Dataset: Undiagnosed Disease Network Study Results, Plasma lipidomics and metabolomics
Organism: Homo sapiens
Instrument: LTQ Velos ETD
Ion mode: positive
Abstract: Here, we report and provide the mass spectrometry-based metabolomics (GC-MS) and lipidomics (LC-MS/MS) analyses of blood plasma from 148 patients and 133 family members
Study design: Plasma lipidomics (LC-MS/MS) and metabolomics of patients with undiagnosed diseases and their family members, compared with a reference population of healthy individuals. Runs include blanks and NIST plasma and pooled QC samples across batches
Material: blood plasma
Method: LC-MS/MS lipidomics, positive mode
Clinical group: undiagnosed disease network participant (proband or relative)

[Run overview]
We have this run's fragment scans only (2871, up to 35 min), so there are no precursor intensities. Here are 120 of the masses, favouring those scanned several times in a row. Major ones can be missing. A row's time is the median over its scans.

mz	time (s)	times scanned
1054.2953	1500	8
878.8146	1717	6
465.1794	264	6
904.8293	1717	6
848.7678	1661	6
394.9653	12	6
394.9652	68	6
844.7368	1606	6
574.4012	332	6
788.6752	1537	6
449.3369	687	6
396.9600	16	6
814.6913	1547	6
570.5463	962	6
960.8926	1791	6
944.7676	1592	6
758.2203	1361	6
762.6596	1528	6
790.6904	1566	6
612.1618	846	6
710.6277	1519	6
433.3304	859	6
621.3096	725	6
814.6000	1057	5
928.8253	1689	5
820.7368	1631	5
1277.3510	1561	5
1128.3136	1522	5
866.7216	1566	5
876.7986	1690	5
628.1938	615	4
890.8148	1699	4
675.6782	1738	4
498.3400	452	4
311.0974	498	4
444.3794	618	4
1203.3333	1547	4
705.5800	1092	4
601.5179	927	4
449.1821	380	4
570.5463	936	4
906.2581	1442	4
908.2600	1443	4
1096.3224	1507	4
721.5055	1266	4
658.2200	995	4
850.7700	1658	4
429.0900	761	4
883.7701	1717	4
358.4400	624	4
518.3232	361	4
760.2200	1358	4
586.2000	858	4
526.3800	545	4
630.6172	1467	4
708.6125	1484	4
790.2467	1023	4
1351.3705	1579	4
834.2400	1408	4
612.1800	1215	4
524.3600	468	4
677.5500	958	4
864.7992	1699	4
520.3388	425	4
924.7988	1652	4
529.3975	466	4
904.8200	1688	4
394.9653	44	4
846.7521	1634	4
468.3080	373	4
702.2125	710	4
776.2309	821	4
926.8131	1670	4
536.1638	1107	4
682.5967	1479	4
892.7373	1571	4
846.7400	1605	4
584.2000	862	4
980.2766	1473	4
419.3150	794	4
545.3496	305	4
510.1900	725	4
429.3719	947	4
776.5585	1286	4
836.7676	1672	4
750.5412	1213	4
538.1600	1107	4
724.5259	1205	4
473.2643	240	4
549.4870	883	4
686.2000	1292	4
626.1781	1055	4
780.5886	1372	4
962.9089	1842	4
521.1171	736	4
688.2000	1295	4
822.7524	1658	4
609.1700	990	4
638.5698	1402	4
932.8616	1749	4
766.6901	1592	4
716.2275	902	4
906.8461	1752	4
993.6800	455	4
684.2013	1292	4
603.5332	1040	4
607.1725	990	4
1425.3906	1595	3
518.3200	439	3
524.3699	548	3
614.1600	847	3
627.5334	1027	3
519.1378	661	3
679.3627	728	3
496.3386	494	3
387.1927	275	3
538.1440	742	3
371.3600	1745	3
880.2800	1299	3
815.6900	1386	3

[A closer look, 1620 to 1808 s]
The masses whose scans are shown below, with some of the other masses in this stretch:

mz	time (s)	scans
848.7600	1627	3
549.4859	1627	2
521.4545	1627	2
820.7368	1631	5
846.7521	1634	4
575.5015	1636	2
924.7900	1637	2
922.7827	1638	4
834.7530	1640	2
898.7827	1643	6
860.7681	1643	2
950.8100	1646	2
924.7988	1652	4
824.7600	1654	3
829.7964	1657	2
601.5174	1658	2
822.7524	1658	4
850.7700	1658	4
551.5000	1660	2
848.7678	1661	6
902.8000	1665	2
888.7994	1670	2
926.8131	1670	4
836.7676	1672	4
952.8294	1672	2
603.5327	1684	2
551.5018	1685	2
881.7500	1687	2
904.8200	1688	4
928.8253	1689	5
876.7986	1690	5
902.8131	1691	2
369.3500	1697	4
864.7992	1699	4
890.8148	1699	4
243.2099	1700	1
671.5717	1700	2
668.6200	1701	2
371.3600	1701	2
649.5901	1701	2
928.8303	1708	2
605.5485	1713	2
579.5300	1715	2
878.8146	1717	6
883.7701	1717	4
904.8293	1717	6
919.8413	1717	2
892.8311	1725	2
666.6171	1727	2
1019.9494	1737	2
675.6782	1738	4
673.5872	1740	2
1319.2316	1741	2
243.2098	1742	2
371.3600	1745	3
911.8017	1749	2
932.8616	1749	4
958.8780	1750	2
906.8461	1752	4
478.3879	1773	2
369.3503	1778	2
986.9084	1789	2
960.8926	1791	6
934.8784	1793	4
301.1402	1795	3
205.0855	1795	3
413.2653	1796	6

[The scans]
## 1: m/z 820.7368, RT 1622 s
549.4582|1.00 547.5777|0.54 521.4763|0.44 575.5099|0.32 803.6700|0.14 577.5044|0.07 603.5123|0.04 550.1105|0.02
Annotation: Composition C51H98NO6+; not identified further. This scan alone may not settle the call.

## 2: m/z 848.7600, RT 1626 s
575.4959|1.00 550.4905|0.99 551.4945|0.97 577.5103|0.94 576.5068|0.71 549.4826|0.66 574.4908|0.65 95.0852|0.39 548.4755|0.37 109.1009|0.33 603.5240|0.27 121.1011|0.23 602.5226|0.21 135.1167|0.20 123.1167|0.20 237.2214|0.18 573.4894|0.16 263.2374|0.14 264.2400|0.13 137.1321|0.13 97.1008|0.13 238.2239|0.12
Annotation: Composition C53H100NO6+; not identified further. The selected precursor is its M+2 isotope peak.

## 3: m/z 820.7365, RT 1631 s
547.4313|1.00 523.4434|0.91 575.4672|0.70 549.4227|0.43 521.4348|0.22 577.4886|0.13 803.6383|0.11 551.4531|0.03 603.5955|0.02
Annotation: Composition C51H98NO6+; not identified further. This scan alone may not settle the call. Much of the strong signal is not assigned to this ion.

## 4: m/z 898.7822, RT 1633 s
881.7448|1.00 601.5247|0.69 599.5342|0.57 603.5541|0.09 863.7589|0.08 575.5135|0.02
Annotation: Tentative composition C57H104NO6+.

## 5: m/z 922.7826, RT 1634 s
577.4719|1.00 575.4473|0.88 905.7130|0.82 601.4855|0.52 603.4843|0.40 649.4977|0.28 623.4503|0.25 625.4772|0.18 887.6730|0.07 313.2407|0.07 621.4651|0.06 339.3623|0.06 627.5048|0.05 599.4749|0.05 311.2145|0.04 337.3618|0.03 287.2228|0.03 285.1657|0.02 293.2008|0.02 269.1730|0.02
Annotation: Tentative composition C59H104NO6+.

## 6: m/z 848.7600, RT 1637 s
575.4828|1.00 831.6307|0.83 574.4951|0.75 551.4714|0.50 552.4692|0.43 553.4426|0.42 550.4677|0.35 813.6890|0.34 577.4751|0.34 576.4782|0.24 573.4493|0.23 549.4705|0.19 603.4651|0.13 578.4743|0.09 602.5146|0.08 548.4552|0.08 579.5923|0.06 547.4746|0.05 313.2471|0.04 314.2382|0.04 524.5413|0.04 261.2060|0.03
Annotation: Tentative composition C53H100NO6+. The selected precursor is its M+2 isotope peak.

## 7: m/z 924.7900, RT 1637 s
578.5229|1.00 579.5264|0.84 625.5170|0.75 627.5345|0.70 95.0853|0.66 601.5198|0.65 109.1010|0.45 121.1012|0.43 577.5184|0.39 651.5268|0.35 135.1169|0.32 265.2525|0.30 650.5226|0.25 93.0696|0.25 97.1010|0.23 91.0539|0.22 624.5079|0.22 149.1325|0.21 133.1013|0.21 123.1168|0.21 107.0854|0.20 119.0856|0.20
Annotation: Composition C59H104NO6+; not identified further. Confidence 0.94. Likely class: Glycerolipids. The selected precursor is its M+2 isotope peak.

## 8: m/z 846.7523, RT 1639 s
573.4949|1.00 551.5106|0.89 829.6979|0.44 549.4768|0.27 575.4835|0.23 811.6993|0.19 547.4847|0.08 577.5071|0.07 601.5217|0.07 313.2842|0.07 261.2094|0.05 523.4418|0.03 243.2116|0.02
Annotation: Composition C53H100NO6+; not identified further.

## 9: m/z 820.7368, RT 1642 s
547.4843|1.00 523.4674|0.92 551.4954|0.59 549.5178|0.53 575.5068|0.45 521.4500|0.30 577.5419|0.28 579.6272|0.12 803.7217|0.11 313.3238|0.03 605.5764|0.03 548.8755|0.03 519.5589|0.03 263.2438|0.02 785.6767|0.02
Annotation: Composition C51H98NO6+; not identified further.

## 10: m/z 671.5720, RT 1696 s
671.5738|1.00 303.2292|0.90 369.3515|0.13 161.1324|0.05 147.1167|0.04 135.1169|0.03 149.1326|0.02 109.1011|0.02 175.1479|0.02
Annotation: Tentative: CE 18:2 (C45H76O2, [M+Na]+).
Peak formulas, by exact mass:
161.1324 C12H17+
303.2292 C18H32NaO2+
369.3515 C27H45+
671.5738 C45H76NaO2+ (precursor)

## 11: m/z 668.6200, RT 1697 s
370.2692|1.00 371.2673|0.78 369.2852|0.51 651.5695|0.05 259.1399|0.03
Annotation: Tentative composition C41H82NO5+. This scan alone may not settle the call.

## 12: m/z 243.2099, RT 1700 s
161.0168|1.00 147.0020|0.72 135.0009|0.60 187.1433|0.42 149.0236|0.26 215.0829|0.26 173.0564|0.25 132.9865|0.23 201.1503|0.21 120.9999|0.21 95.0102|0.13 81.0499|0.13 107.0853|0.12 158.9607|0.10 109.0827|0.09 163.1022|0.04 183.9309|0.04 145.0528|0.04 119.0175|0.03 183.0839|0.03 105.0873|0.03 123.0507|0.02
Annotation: Composition C18H27+; not identified further. This scan alone may not settle the call. Much of the strong signal is not assigned to this ion.

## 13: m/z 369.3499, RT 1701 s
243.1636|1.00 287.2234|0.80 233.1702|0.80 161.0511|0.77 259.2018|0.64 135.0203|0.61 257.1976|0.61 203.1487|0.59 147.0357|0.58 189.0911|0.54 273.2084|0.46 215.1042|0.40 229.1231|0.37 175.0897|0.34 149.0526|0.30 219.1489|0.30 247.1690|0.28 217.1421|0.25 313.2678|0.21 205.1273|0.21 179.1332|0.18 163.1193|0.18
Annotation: Composition C27H45+; not identified further. This scan alone may not settle the call. Much of the strong signal is not assigned to this ion.

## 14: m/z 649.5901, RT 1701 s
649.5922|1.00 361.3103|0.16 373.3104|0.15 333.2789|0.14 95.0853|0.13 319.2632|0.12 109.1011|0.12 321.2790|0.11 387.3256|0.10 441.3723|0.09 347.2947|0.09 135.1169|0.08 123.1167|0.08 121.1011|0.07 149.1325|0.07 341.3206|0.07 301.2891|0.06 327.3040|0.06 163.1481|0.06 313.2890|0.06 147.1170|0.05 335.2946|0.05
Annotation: Comes out with scan 10, and together they fit one molecule, C45H76O2, as [M+Na]+ there and [M+H]+ here. So this ion is probably C45H77O2+.
Peak formulas, by exact mass:
95.0853 C7H11+
109.1011 C8H13+
121.1011 C9H13+
123.1167 C9H15+
135.1169 C10H15+
147.1170 C11H15+
149.1325 C11H17+
163.1481 C12H19+
301.2891 C22H37+
313.2890 C23H37+
319.2632 C21H35O2+
321.2790 C21H37O2+
327.3040 C24H39+
333.2789 C22H37O2+
335.2946 C22H39O2+
341.3206 C25H41+
347.2947 C23H39O2+
361.3103 C24H41O2+
373.3104 C25H41O2+
387.3256 C26H43O2+
441.3723 C30H49O2+
649.5922 C45H77O2+ (precursor)

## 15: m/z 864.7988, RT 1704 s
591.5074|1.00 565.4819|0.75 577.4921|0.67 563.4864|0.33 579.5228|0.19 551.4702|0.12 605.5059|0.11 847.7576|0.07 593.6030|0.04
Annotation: Composition C54H106NO6+; not identified further. Much of the strong signal is not assigned to this ion.

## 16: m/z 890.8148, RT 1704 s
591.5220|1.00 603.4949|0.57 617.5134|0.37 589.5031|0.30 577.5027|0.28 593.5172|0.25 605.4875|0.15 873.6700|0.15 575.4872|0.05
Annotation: Tentative composition C56H108NO6+.

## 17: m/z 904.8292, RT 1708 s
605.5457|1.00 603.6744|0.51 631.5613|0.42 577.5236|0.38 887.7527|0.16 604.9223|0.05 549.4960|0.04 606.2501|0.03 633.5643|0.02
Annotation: Composition C57H110NO6+; not identified further. This scan alone may not settle the call.

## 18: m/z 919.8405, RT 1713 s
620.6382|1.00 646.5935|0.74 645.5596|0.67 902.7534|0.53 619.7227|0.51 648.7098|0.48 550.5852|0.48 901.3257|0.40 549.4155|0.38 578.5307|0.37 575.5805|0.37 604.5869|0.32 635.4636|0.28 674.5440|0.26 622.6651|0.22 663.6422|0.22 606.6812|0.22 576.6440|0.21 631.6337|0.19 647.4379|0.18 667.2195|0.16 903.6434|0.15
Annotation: Tentative composition C57H111N2O6+. This ion alone may not settle the call.

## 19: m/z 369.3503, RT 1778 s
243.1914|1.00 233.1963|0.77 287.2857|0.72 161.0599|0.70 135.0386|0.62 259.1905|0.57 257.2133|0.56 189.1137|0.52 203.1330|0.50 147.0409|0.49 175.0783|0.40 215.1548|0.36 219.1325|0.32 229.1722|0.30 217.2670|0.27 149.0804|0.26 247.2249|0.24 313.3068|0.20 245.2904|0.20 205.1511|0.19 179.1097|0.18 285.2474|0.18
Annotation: Composition C27H45+; not identified further. This scan alone may not settle the call. Much of the strong signal is not assigned to this ion.

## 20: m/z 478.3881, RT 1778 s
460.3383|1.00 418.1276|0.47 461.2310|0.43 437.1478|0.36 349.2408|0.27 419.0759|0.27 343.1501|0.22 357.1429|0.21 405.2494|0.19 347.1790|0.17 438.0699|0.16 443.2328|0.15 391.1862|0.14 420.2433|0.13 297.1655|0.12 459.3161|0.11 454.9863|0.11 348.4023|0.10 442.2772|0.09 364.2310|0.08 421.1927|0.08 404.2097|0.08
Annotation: Tentative composition C29H52NO4+. This scan alone may not settle the call. Much of the strong signal is not assigned to this ion.

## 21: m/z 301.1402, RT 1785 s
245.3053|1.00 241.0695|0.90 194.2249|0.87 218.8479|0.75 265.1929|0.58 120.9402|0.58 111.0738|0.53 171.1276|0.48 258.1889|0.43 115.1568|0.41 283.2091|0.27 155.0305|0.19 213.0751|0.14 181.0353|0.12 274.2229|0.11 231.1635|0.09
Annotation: Tentative composition C16H22NaO4+. This scan alone may not settle the call. Much of the strong signal is not assigned to this ion.

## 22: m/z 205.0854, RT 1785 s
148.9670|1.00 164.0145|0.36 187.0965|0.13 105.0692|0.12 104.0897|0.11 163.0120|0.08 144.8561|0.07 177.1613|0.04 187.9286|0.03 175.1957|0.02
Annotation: Tentative composition C12H13O3+. This scan alone may not settle the call. Much of the strong signal is not assigned to this ion.

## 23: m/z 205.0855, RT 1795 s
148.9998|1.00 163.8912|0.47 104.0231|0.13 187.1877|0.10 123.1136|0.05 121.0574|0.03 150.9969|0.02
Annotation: Tentative composition C12H13O3+. Much of the strong signal is not assigned to this ion.

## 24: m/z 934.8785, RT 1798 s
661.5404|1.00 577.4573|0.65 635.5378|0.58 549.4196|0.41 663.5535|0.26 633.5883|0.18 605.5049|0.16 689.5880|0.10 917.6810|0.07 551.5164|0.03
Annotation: Tentative composition C59H116NO6+. Much of the strong signal is not assigned to this ion.

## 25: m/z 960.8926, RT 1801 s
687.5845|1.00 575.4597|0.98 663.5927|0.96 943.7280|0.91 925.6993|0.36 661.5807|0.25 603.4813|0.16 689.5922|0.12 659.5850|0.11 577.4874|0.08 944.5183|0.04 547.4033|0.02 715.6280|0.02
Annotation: Composition C61H118NO6+; not identified further. Much of the strong signal is not assigned to this ion.

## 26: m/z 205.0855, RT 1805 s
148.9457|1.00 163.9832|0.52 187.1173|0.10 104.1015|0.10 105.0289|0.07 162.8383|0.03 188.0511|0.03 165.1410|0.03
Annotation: Tentative composition C12H13O3+. This scan alone may not settle the call. Much of the strong signal is not assigned to this ion.

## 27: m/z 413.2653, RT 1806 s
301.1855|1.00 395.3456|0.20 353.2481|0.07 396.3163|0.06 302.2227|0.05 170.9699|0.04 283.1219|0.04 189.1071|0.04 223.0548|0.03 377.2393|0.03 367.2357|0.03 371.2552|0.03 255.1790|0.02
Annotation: Tentative composition C24H38NaO4+. This scan alone may not settle the call. Much of the strong signal is not assigned to this ion.

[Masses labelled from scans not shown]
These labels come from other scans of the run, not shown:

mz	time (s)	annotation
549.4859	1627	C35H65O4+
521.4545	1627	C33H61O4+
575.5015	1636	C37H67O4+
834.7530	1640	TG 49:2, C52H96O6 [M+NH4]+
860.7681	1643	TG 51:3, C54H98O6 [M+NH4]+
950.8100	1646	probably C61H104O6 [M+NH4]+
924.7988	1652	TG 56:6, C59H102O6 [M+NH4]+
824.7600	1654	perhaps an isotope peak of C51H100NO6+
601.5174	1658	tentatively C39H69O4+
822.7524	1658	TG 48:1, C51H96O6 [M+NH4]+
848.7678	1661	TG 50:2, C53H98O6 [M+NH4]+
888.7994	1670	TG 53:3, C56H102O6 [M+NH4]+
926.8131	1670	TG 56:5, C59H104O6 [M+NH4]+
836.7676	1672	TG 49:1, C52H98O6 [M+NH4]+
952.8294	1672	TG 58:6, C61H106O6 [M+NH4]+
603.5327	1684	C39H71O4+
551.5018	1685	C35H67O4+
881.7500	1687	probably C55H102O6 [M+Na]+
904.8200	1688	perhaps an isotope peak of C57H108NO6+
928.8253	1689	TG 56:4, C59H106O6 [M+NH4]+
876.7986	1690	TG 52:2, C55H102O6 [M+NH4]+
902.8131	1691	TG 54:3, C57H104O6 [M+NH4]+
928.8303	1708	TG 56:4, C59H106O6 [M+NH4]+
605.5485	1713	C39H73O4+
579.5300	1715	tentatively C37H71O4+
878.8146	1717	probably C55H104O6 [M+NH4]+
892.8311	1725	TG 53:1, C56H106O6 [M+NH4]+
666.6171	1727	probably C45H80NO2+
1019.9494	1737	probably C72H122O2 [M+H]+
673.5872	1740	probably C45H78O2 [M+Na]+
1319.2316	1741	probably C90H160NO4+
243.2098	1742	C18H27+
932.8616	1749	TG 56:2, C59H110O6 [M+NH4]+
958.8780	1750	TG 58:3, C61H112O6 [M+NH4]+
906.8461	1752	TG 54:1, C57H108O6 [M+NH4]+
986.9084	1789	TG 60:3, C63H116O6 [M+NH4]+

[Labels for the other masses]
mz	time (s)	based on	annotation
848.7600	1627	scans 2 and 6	perhaps an isotope peak of C53H100NO6+
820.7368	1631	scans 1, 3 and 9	probably C51H98NO6+
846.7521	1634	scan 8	probably C53H100NO6+
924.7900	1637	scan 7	perhaps an isotope peak of C59H104NO6+
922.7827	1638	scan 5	tentatively C59H104NO6+
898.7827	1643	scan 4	tentatively C57H104NO6+
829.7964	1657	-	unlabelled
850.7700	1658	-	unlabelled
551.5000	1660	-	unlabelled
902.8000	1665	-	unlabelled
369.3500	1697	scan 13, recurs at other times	probably C27H45+ (the spectrum may be mixed) (perhaps background, or a peak's tail)
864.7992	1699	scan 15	probably C54H106NO6+ (the spectrum may be mixed)
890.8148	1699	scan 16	tentatively C56H108NO6+
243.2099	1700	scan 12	probably C18H27+ (the spectrum may be mixed)
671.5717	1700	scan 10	tentatively CE 18:2 or an isomer, C45H76O2 [M+Na]+
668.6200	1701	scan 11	tentatively C41H82NO5+
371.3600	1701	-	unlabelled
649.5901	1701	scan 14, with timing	probably [M+H]+ of the molecule that gives 671.5717 (tentatively CE 18:2 or an isomer)
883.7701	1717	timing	probably [M+Na]+ of the molecule that gives 878.8146 (C55H104O6)
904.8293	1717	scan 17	probably C57H110NO6+
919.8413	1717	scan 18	tentatively C57H111N2O6+
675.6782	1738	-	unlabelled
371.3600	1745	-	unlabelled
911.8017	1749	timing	probably [M+Na]+ of the molecule that gives 906.8461 (TG 54:1)
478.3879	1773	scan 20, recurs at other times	tentatively C29H52NO4+ (the spectrum may be mixed) (perhaps background, or a peak's tail)
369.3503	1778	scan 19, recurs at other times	probably C27H45+ (the spectrum may be mixed) (perhaps background, or a peak's tail)
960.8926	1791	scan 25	probably C61H118NO6+ (the spectrum may be mixed)
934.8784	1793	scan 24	tentatively C59H116NO6+ (the spectrum may be mixed)
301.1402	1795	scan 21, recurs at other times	tentatively C16H22NaO4+ (the spectrum may be mixed) (perhaps background, or a peak's tail)
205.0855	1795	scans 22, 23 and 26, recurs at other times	tentatively C12H13O3+ (the spectrum may be mixed) (perhaps background, or a peak's tail)
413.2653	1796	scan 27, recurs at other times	tentatively C24H38NaO4+ (the spectrum may be mixed) (perhaps background, or a peak's tail)

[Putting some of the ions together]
- At 1700 s, 2 masses probably come from one molecule, tentatively CE 18:2 or an isomer (C45H76O2): 671.5717 [M+Na]+ and 649.5901 [M+H]+.
- At 1717 s, 2 masses probably come from one molecule, C55H104O6: 878.8146 [M+NH4]+ and 883.7701 [M+Na]+.
- At 1752 s, 2 masses probably come from one molecule, TG 54:1 (C57H108O6): 906.8461 [M+NH4]+ and 911.8017 [M+Na]+.